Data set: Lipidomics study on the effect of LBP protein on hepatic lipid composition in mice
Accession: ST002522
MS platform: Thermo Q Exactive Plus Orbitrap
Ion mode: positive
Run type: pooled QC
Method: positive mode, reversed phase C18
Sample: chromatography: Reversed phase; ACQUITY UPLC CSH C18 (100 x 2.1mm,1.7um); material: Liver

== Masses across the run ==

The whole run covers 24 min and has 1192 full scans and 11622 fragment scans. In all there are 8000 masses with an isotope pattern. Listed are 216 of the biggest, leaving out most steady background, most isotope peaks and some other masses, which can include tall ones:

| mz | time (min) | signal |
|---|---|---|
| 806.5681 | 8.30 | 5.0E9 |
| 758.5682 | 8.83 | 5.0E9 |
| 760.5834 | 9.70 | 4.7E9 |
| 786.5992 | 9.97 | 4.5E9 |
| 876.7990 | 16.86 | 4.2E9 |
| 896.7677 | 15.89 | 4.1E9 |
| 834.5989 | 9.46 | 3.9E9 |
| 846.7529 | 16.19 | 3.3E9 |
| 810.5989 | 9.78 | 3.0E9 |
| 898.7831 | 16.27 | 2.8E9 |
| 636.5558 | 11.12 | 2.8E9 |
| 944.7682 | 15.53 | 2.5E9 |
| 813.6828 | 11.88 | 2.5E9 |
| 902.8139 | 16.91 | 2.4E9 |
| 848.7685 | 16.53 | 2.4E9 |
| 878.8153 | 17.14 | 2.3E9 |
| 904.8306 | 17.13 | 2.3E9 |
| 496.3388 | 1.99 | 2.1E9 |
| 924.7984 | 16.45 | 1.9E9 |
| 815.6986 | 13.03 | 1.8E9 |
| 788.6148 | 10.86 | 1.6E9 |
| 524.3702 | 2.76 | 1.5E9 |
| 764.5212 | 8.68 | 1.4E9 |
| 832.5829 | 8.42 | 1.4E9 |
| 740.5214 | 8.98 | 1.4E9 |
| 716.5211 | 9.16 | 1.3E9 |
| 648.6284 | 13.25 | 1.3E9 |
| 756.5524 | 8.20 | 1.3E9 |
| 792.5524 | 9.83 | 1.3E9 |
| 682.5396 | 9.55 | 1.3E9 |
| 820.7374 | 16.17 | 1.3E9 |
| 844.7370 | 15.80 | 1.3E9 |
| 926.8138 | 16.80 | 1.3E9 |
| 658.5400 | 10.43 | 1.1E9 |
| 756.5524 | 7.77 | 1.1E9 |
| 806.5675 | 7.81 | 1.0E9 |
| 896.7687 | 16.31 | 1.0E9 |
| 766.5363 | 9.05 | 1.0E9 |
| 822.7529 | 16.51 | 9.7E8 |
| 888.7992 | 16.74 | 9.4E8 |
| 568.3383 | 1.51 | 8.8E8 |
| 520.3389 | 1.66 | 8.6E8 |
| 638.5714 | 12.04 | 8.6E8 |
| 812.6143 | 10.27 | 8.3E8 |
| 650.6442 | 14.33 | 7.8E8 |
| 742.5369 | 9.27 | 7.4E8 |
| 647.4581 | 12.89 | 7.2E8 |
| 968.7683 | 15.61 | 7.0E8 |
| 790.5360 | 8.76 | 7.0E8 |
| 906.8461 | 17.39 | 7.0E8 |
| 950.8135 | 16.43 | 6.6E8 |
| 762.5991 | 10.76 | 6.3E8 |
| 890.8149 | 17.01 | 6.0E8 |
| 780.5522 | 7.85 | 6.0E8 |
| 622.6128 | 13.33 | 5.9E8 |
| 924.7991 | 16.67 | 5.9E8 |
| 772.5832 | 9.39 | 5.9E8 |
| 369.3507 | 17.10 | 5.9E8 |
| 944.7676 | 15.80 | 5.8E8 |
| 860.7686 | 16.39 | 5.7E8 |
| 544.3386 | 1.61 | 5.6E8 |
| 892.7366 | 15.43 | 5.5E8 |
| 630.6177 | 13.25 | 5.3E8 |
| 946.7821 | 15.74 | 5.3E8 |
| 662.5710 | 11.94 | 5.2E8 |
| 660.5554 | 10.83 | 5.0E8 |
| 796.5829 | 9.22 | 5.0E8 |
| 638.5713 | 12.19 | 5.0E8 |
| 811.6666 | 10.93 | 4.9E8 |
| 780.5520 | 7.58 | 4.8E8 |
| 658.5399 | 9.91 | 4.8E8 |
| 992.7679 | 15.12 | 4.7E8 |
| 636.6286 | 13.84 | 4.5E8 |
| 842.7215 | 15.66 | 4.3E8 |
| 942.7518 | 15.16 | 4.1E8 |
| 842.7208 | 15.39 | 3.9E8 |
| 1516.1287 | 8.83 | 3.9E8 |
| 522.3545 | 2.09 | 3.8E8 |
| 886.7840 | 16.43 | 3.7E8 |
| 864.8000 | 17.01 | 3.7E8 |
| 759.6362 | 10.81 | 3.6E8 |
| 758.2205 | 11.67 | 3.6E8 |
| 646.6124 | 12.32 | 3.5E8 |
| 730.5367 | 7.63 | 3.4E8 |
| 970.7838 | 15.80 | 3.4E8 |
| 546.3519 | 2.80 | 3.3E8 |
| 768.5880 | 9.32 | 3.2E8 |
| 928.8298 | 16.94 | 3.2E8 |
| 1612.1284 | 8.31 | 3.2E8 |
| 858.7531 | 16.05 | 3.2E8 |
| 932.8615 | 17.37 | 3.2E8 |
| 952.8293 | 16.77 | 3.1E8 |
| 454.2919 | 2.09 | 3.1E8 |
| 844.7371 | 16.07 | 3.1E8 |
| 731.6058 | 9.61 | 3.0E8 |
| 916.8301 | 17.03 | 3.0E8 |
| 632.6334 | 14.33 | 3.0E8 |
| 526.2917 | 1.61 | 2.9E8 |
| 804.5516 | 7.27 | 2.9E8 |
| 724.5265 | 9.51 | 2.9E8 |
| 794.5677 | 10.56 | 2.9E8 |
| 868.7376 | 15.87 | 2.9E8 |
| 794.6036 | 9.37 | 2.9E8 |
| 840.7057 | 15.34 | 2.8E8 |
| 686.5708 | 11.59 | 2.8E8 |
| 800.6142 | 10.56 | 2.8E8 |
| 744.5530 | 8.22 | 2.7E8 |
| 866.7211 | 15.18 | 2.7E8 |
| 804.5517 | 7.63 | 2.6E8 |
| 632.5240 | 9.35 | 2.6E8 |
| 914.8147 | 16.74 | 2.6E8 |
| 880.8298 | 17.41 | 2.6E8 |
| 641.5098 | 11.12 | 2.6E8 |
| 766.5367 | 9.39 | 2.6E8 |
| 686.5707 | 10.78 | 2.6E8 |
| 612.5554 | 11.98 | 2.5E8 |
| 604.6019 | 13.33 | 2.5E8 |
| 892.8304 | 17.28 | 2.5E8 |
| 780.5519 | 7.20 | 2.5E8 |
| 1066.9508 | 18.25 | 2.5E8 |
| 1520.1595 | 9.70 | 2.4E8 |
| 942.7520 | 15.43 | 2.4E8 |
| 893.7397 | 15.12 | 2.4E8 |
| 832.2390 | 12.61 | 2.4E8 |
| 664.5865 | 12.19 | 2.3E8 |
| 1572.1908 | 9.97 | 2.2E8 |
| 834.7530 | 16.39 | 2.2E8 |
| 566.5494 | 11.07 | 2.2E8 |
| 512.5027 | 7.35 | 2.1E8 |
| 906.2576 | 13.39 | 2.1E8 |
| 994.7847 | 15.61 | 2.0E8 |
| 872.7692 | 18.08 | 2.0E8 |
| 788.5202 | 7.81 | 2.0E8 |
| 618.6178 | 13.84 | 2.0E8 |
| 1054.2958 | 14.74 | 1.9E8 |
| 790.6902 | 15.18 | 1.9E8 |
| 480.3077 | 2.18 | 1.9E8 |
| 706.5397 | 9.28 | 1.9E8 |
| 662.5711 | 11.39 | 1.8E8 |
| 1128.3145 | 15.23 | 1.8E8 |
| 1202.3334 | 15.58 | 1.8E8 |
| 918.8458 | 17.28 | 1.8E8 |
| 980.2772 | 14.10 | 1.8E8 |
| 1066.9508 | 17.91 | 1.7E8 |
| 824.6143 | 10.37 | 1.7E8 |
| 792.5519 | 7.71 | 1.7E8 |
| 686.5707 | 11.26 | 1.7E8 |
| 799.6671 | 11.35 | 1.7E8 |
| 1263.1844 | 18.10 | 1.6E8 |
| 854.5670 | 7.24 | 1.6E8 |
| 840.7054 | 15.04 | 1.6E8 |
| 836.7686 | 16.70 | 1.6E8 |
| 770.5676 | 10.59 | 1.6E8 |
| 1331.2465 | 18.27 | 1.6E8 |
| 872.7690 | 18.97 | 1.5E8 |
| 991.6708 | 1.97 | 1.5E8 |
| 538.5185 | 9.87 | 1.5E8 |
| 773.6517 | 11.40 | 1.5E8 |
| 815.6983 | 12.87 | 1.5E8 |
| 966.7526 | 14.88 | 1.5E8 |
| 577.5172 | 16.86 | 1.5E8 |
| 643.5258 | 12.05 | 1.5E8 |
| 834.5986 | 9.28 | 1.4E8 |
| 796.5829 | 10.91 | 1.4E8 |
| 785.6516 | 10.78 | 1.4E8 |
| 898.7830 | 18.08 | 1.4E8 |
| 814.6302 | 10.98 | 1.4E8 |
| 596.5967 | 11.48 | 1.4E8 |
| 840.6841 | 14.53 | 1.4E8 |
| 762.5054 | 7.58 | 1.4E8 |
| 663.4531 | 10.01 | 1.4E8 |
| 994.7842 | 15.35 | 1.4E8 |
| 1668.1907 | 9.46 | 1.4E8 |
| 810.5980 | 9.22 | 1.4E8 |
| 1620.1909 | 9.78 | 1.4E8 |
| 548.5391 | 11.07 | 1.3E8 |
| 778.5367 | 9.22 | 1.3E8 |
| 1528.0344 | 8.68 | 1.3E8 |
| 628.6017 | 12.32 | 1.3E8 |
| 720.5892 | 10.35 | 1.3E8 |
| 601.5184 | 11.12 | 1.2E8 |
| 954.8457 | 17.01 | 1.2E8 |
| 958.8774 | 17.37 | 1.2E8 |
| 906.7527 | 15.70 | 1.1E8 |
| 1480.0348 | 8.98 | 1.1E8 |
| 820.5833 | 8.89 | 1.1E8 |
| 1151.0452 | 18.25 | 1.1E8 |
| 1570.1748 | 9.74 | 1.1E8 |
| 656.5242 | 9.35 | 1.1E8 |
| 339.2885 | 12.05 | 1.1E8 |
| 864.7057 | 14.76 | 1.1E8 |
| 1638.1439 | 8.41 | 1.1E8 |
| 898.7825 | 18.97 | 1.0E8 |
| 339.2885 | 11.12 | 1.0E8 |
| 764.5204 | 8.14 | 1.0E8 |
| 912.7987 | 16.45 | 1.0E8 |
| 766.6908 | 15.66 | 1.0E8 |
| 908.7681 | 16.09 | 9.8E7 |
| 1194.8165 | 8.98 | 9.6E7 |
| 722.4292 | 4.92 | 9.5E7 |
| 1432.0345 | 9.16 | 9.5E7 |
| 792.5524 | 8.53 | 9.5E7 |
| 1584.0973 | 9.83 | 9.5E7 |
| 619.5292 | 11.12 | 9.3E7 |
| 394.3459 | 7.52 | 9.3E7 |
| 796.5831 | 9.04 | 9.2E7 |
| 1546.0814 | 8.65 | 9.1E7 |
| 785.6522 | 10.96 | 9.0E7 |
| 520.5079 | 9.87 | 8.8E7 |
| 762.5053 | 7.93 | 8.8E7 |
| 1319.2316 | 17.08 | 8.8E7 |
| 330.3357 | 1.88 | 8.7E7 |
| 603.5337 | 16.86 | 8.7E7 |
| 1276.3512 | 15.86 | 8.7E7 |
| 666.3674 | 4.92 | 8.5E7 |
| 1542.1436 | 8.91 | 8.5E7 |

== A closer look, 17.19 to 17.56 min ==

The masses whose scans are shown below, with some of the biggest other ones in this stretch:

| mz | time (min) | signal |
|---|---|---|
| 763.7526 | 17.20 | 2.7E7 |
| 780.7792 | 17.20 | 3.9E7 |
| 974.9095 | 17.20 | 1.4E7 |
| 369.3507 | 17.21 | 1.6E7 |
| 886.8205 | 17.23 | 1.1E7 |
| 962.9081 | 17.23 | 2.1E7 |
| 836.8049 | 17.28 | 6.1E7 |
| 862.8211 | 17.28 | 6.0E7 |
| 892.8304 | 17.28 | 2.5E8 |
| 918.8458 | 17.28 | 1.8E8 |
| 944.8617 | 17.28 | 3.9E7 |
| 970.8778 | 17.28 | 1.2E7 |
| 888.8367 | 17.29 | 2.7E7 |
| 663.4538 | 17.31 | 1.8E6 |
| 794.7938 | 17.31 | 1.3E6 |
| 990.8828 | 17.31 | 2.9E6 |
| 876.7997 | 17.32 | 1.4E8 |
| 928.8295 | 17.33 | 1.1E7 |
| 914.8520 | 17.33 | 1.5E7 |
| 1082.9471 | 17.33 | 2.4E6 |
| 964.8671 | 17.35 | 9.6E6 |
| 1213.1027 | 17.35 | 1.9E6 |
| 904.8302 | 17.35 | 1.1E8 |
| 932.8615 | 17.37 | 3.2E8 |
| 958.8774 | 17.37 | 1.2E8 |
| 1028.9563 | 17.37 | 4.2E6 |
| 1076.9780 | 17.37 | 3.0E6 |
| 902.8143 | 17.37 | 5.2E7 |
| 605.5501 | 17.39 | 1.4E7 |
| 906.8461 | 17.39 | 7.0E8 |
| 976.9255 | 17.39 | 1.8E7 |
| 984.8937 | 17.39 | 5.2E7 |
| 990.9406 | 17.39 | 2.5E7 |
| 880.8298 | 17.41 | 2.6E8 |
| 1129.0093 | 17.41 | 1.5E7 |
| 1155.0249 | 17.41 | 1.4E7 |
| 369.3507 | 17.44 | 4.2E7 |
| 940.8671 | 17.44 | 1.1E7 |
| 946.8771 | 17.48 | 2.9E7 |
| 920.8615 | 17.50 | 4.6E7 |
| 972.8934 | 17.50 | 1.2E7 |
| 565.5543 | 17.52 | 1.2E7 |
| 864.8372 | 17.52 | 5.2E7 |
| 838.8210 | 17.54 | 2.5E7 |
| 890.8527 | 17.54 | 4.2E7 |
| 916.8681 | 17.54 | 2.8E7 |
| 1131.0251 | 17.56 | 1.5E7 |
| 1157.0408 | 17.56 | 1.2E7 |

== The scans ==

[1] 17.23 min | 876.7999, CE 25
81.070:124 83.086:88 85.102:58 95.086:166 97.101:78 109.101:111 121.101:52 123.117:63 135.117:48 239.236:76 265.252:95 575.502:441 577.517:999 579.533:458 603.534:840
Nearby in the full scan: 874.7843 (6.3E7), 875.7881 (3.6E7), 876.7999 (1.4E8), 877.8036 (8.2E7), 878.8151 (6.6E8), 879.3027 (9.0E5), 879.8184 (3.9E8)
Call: [M+NH4]+ of TG 52:2, C55H102O6 (rule-based lipid annotation).
Peak assignments: 81.070 C6H9+; 83.086 C6H11+; 85.102 C6H13+; 95.086 C7H11+; 97.101 C7H13+; 109.101 C8H13+; 121.101 C9H13+; 123.117 C9H15+; 135.117 C10H15+; 239.236 C16H31O+; 265.252 C18H33O+; 575.502 C37H67O4+; 577.517 C37H69O4+; 603.534 C39H71O4+

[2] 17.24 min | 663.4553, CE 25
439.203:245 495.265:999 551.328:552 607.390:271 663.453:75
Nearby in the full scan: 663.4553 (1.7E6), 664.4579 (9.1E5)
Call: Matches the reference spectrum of Tris(2,4-di-tert-butylphenyl)phosphate. Formula C42H63O4P, ion [M+H]+, structure CC(C)(C)c1ccc(OP(=O)(Oc2ccc(C(C)(C)C)cc2C(C)(C)C)Oc2ccc(C(C)(C)C)cc2C(C)(C)C)c(C(C)(C)C)c1.
Peak assignments: 439.203 C26H32O4P+; 495.265 C30H40O4P+; 551.328 C34H48O4P+; 607.390 C38H56O4P+; 663.453 C42H64O4P+ precursor

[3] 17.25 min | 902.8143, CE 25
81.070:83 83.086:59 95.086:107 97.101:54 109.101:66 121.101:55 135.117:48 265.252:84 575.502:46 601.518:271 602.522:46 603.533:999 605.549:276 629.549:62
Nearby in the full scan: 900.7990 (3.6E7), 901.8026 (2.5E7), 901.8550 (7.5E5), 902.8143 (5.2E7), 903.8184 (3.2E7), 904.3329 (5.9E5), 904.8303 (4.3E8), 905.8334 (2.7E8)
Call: Level 3: TG 54:3 | C57H104O6 | [M+NH4]+.
Peak assignments: 81.070 C6H9+; 83.086 C6H11+; 95.086 C7H11+; 97.101 C7H13+; 109.101 C8H13+; 121.101 C9H13+; 135.117 C10H15+; 265.252 C18H33O+; 575.502 C37H67O4+; 601.518 C39H69O4+; 603.533 C39H71O4+; 605.549 C39H73O4+; 629.549 C41H73O4+

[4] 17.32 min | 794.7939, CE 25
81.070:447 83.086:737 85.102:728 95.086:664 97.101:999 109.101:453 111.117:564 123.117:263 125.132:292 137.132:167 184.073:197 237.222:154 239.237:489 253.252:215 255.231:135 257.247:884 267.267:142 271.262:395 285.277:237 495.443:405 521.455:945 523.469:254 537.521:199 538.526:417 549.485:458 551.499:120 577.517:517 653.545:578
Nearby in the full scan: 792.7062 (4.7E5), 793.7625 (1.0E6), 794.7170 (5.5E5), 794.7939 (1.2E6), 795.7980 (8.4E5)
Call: By mass alone: 137.132 C10H17+, 125.132 C9H17+, 123.117 C9H15+, 111.117 C8H15+, 109.101 C8H13+, 97.101 C7H13+, 95.086 C7H11+, 85.102 C6H13+, 83.086 C6H11+, 81.070 C6H9+. No confident formula. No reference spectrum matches.

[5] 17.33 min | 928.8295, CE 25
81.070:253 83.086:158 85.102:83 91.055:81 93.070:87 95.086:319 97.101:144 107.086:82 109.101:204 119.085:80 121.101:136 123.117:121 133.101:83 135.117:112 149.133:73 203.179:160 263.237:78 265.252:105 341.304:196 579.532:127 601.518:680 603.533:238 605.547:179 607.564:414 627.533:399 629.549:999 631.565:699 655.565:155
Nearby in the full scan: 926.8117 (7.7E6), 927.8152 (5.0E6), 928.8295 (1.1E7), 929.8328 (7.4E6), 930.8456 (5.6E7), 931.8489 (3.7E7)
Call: Lipid: TG 56:4 (C59H106O6, [M+NH4]+). Only the total of carbons and double bonds is known.
Peak assignments: 81.070 C6H9+; 83.086 C6H11+; 85.102 C6H13+; 91.055 C7H7+; 93.070 C7H9+; 95.086 C7H11+; 97.101 C7H13+; 107.086 C8H11+; 109.101 C8H13+; 119.085 C9H11+; 121.101 C9H13+; 123.117 C9H15+; 133.101 C10H13+; 135.117 C10H15+; 149.133 C11H17+; 203.179 C15H23+; 263.237 C18H31O+; 601.518 C39H69O4+; 603.533 C39H71O4+; 627.533 C41H71O4+; 629.549 C41H73O4+; 631.565 C41H75O4+; 655.565 C43H75O4+

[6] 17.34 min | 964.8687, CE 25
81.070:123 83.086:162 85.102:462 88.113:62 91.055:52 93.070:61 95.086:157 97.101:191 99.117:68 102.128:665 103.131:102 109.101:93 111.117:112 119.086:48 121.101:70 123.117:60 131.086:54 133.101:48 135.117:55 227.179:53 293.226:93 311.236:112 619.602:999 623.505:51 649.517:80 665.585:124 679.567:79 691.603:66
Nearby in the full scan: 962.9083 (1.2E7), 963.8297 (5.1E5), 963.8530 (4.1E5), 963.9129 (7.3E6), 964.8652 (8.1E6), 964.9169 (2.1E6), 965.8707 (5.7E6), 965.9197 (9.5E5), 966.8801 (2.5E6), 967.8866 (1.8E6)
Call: Tentative composition C63H114NO5+. Another ion of the same compound would help confirm this. Confidence 0.70.
Peak assignments: 81.070 C6H9+; 83.086 C6H11+; 85.102 C6H13+; 88.113 C5H14N+; 91.055 C7H7+; 93.070 C7H9+; 95.086 C7H11+; 97.101 C7H13+; 99.117 C7H15+; 102.128 C6H16N+; 109.101 C8H13+; 111.117 C8H15+; 119.086 C9H11+; 121.101 C9H13+; 123.117 C9H15+; 131.086 C10H11+; 133.101 C10H13+; 135.117 C10H15+; 227.179 C17H23+; 293.226 C22H29+; 311.236 C22H31O+; 619.602 C41H79O3+; 623.505 C41H67O4+; 665.585 C45H77O3+; 679.567 C45H75O4+; 691.603 C47H79O3+

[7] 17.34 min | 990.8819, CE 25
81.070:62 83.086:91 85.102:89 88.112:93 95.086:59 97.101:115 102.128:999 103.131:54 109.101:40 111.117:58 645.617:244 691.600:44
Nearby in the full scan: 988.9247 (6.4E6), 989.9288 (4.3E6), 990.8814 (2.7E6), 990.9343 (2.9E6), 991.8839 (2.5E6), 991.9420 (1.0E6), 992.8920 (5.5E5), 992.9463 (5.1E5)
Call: Tentative composition C65H116NO5+. Another ion of the same compound would help confirm this. Confidence 0.85. The spectrum may be mixed.
Peak assignments: 81.070 C6H9+; 83.086 C6H11+; 85.102 C6H13+; 88.112 C5H14N+; 95.086 C7H11+; 97.101 C7H13+; 102.128 C6H16N+; 109.101 C8H13+; 111.117 C8H15+; 645.617 C43H81O3+

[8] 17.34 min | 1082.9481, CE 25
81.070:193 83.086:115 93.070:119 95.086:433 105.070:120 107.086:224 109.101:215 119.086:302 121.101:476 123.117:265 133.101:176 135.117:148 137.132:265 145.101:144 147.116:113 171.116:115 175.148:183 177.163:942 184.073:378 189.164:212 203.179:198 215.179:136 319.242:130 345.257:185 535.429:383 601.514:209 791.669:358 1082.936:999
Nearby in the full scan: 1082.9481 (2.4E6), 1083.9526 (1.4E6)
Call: By mass alone: 145.101 C11H13+, 137.132 C10H17+, 135.117 C10H15+, 133.101 C10H13+, 123.117 C9H15+, 121.101 C9H13+, 119.086 C9H11+, 109.101 C8H13+, 107.086 C8H11+, 105.070 C8H9+, 95.086 C7H11+, 93.070 C7H9+, 83.086 C6H11+, 81.070 C6H9+. No confident formula. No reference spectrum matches.

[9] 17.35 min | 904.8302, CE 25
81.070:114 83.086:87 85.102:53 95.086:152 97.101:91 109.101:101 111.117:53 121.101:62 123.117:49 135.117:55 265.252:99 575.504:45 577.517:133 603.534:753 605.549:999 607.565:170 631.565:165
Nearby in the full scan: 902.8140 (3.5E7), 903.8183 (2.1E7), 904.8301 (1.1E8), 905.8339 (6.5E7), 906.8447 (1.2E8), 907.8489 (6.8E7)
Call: Lipid: TG 54:2 (C57H106O6, [M+NH4]+).
Peak assignments: 81.070 C6H9+; 83.086 C6H11+; 85.102 C6H13+; 95.086 C7H11+; 97.101 C7H13+; 109.101 C8H13+; 111.117 C8H15+; 121.101 C9H13+; 123.117 C9H15+; 135.117 C10H15+; 575.504 C37H67O4+; 603.534 C39H71O4+; 605.549 C39H73O4+; 607.565 C39H75O4+; 631.565 C41H75O4+

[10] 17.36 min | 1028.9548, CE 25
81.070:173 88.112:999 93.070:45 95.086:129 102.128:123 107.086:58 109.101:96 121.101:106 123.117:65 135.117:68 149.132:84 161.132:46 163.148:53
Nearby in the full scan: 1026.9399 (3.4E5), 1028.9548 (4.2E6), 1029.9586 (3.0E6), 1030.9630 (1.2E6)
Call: Tentative composition C66H126NO6+. This scan alone may not settle the call. Confidence 0.84.
Peak assignments: 81.070 C6H9+; 93.070 C7H9+; 95.086 C7H11+; 107.086 C8H11+; 109.101 C8H13+; 121.101 C9H13+; 123.117 C9H15+; 135.117 C10H15+; 149.132 C11H17+; 161.132 C12H17+; 163.148 C12H19+

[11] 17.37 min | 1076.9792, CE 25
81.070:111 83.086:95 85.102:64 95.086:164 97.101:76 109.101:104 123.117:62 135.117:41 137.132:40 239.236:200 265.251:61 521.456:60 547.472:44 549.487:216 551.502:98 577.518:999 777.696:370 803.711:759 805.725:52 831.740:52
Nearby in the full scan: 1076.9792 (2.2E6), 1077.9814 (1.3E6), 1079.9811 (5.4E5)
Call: By mass alone: 123.117 C9H15+, 109.101 C8H13+, 97.101 C7H13+, 95.086 C7H11+, 85.102 C6H13+, 83.086 C6H11+, 81.070 C6H9+. No confident formula. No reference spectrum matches. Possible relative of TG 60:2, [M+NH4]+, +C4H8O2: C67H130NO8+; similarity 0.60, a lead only.

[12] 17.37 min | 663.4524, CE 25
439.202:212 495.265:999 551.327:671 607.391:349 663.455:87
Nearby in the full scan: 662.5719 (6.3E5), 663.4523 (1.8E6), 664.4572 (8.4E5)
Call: [M+H]+, C42H63O4P, c1c(C(C)(C)C)ccc(OP(=O)(Oc2ccc(C(C)(C)C)cc2C(C)(C)C)Oc2ccc(C(C)(C)C)cc2C(C)(C)C)c1C(C)(C)C, Tris(2,4-di-tert-butylphenyl)phosphate [level 2] Isomers are not excluded.
Peak assignments: 439.202 C26H32O4P+; 495.265 C30H40O4P+; 551.327 C34H48O4P+; 607.391 C38H56O4P+; 663.455 C42H64O4P+ precursor

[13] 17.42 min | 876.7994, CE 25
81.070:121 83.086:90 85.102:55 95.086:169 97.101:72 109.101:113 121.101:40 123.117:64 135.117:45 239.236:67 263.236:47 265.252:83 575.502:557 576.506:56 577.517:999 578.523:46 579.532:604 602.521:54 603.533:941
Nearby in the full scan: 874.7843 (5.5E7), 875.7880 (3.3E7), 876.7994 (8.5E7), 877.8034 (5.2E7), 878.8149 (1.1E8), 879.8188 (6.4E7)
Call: triacylglycerol; TG 52:2; C55H102O6; [M+NH4]+.
Peak assignments: 81.070 C6H9+; 83.086 C6H11+; 85.102 C6H13+; 95.086 C7H11+; 97.101 C7H13+; 109.101 C8H13+; 121.101 C9H13+; 123.117 C9H15+; 135.117 C10H15+; 265.252 C18H33O+; 575.502 C37H67O4+; 603.533 C39H71O4+

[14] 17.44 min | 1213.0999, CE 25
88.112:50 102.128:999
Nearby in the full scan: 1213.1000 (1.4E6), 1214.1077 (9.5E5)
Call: By mass alone: 102.128 C6H16N+, 88.112 C5H14N+. No confident formula. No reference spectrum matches.

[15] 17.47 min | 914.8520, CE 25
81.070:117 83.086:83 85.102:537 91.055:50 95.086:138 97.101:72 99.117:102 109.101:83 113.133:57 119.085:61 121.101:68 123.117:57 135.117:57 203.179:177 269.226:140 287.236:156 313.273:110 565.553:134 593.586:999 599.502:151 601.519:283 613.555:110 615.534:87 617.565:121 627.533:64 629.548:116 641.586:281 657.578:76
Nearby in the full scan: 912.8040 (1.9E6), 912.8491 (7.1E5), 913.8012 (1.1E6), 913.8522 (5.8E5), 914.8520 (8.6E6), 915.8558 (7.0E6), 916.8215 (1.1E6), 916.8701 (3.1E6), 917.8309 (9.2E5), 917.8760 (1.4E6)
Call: Tentative composition C59H112NO5+.
Peak assignments: 81.070 C6H9+; 83.086 C6H11+; 85.102 C6H13+; 91.055 C7H7+; 95.086 C7H11+; 97.101 C7H13+; 99.117 C7H15+; 109.101 C8H13+; 113.133 C8H17+; 119.085 C9H11+; 121.101 C9H13+; 123.117 C9H15+; 135.117 C10H15+; 203.179 C15H23+; 269.226 C20H29+; 593.586 C39H77O3+; 601.519 C39H69O4+; 613.555 C41H73O3+; 615.534 C40H71O4+; 641.586 C43H77O3+

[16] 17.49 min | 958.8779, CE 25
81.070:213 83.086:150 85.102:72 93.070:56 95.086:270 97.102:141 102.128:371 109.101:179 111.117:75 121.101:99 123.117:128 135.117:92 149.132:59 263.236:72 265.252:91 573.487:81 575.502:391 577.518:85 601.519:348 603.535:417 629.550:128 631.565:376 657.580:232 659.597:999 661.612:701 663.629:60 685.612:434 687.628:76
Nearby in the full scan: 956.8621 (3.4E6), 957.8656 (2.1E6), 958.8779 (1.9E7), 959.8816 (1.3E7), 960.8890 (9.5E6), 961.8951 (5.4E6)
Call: Composition C61H116NO6+; not identified further. Confidence 0.99.
Peak assignments: 81.070 C6H9+; 83.086 C6H11+; 85.102 C6H13+; 93.070 C7H9+; 95.086 C7H11+; 97.102 C7H13+; 109.101 C8H13+; 111.117 C8H15+; 121.101 C9H13+; 123.117 C9H15+; 135.117 C10H15+; 149.132 C11H17+; 263.236 C18H31O+; 573.487 C37H65O4+; 575.502 C37H67O4+; 577.518 C37H69O4+; 601.519 C39H69O4+; 603.535 C39H71O4+; 629.550 C41H73O4+; 631.565 C41H75O4+; 657.580 C43H77O4+; 659.597 C43H79O4+; 661.612 C43H81O4+; 663.629 C43H83O4+; 685.612 C45H81O4+; 687.628 C45H83O4+

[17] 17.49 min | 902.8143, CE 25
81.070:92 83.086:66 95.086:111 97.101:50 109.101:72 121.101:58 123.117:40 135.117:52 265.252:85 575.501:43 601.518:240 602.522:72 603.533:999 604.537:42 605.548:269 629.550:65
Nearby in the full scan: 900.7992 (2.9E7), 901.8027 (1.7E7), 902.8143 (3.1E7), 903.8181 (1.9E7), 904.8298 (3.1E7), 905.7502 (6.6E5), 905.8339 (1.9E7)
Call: Level 3: TG 54:3 | C57H104O6 | [M+NH4]+.
Peak assignments: 81.070 C6H9+; 83.086 C6H11+; 95.086 C7H11+; 97.101 C7H13+; 109.101 C8H13+; 121.101 C9H13+; 123.117 C9H15+; 135.117 C10H15+; 265.252 C18H33O+; 601.518 C39H69O4+; 603.533 C39H71O4+; 629.550 C41H73O4+

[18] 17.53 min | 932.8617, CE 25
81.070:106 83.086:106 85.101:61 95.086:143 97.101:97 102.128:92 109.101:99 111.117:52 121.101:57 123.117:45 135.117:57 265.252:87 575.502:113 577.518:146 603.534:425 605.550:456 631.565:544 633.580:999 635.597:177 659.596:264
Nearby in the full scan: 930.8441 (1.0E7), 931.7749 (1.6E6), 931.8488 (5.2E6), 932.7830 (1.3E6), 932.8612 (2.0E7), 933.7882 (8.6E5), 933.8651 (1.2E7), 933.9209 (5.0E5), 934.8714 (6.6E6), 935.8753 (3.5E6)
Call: Level 3: TG 56:2 | C59H110O6 | [M+NH4]+.
Peak assignments: 81.070 C6H9+; 83.086 C6H11+; 85.101 C6H13+; 95.086 C7H11+; 97.101 C7H13+; 102.128 C6H16N+; 109.101 C8H13+; 111.117 C8H15+; 121.101 C9H13+; 123.117 C9H15+; 135.117 C10H15+; 265.252 C18H33O+; 575.502 C37H67O4+; 577.518 C37H69O4+; 603.534 C39H71O4+; 605.550 C39H73O4+; 631.565 C41H75O4+; 633.580 C41H77O4+; 635.597 C41H79O4+; 659.596 C43H79O4+

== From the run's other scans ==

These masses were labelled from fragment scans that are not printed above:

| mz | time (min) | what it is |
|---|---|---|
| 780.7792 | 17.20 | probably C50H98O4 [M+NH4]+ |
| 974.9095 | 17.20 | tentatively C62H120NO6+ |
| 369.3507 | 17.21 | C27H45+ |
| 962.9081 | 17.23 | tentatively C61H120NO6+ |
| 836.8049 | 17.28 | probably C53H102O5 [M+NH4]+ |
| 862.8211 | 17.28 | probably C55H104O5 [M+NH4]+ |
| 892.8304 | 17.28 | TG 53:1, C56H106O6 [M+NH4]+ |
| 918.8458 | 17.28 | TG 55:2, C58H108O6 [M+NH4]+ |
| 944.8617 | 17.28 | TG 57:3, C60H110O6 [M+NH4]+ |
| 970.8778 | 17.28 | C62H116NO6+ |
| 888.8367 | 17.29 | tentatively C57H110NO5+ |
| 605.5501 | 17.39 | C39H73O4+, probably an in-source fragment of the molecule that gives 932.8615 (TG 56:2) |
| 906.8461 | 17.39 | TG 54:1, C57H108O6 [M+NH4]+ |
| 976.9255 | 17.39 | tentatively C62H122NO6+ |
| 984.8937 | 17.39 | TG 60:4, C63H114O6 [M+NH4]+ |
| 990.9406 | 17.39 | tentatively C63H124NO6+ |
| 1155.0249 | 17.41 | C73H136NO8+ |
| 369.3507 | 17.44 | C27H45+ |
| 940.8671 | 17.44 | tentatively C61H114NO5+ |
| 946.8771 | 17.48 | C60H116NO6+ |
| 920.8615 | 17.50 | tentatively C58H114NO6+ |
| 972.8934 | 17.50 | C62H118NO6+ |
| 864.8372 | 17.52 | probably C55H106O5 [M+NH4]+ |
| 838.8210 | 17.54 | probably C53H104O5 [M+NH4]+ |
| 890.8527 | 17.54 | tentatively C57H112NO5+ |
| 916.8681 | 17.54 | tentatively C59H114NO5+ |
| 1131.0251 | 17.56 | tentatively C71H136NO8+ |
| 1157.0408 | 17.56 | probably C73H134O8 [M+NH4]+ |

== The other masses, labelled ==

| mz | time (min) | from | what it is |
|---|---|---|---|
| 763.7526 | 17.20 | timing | probably [M+H]+ of the molecule that gives 780.7792 (C50H98O4) |
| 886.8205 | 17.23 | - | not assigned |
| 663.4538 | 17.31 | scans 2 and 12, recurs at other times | putatively Tris(2,4-di-tert-butylphenyl)phosphate, C42H63O4P [M+H]+, usually a lab contaminant (perhaps background, or a peak's tail) |
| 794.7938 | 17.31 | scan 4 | not assigned |
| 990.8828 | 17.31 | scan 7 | tentatively C65H116NO5+ (the spectrum may be mixed) |
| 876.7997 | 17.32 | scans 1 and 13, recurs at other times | TG 52:2, C55H102O6 [M+NH4]+ (perhaps background, or a peak's tail) |
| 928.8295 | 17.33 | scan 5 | TG 56:4, C59H106O6 [M+NH4]+ |
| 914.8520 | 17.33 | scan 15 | tentatively C59H112NO5+ |
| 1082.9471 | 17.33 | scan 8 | not assigned |
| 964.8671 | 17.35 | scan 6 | tentatively C63H114NO5+ |
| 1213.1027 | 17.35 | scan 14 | not assigned |
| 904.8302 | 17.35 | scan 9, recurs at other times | TG 54:2, C57H106O6 [M+NH4]+ (perhaps background, or a peak's tail) |
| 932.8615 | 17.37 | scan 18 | TG 56:2, C59H110O6 [M+NH4]+ |
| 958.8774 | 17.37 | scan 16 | C61H116NO6+ |
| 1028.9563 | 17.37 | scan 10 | tentatively C66H126NO6+ |
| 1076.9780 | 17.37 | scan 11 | not assigned |
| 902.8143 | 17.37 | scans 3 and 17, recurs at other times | TG 54:3, C57H104O6 [M+NH4]+ (perhaps background, or a peak's tail) |
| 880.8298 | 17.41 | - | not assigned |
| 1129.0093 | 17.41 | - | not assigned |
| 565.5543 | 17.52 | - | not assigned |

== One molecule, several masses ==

- At 17.20 min, 2 masses probably come from one molecule, C50H98O4: 780.7792 [M+NH4]+ and 763.7526 [M+H]+.
- At 17.37 min, 2 masses probably come from one molecule, TG 56:2 (C59H110O6): 932.8615 [M+NH4]+ and 605.5501 fragment.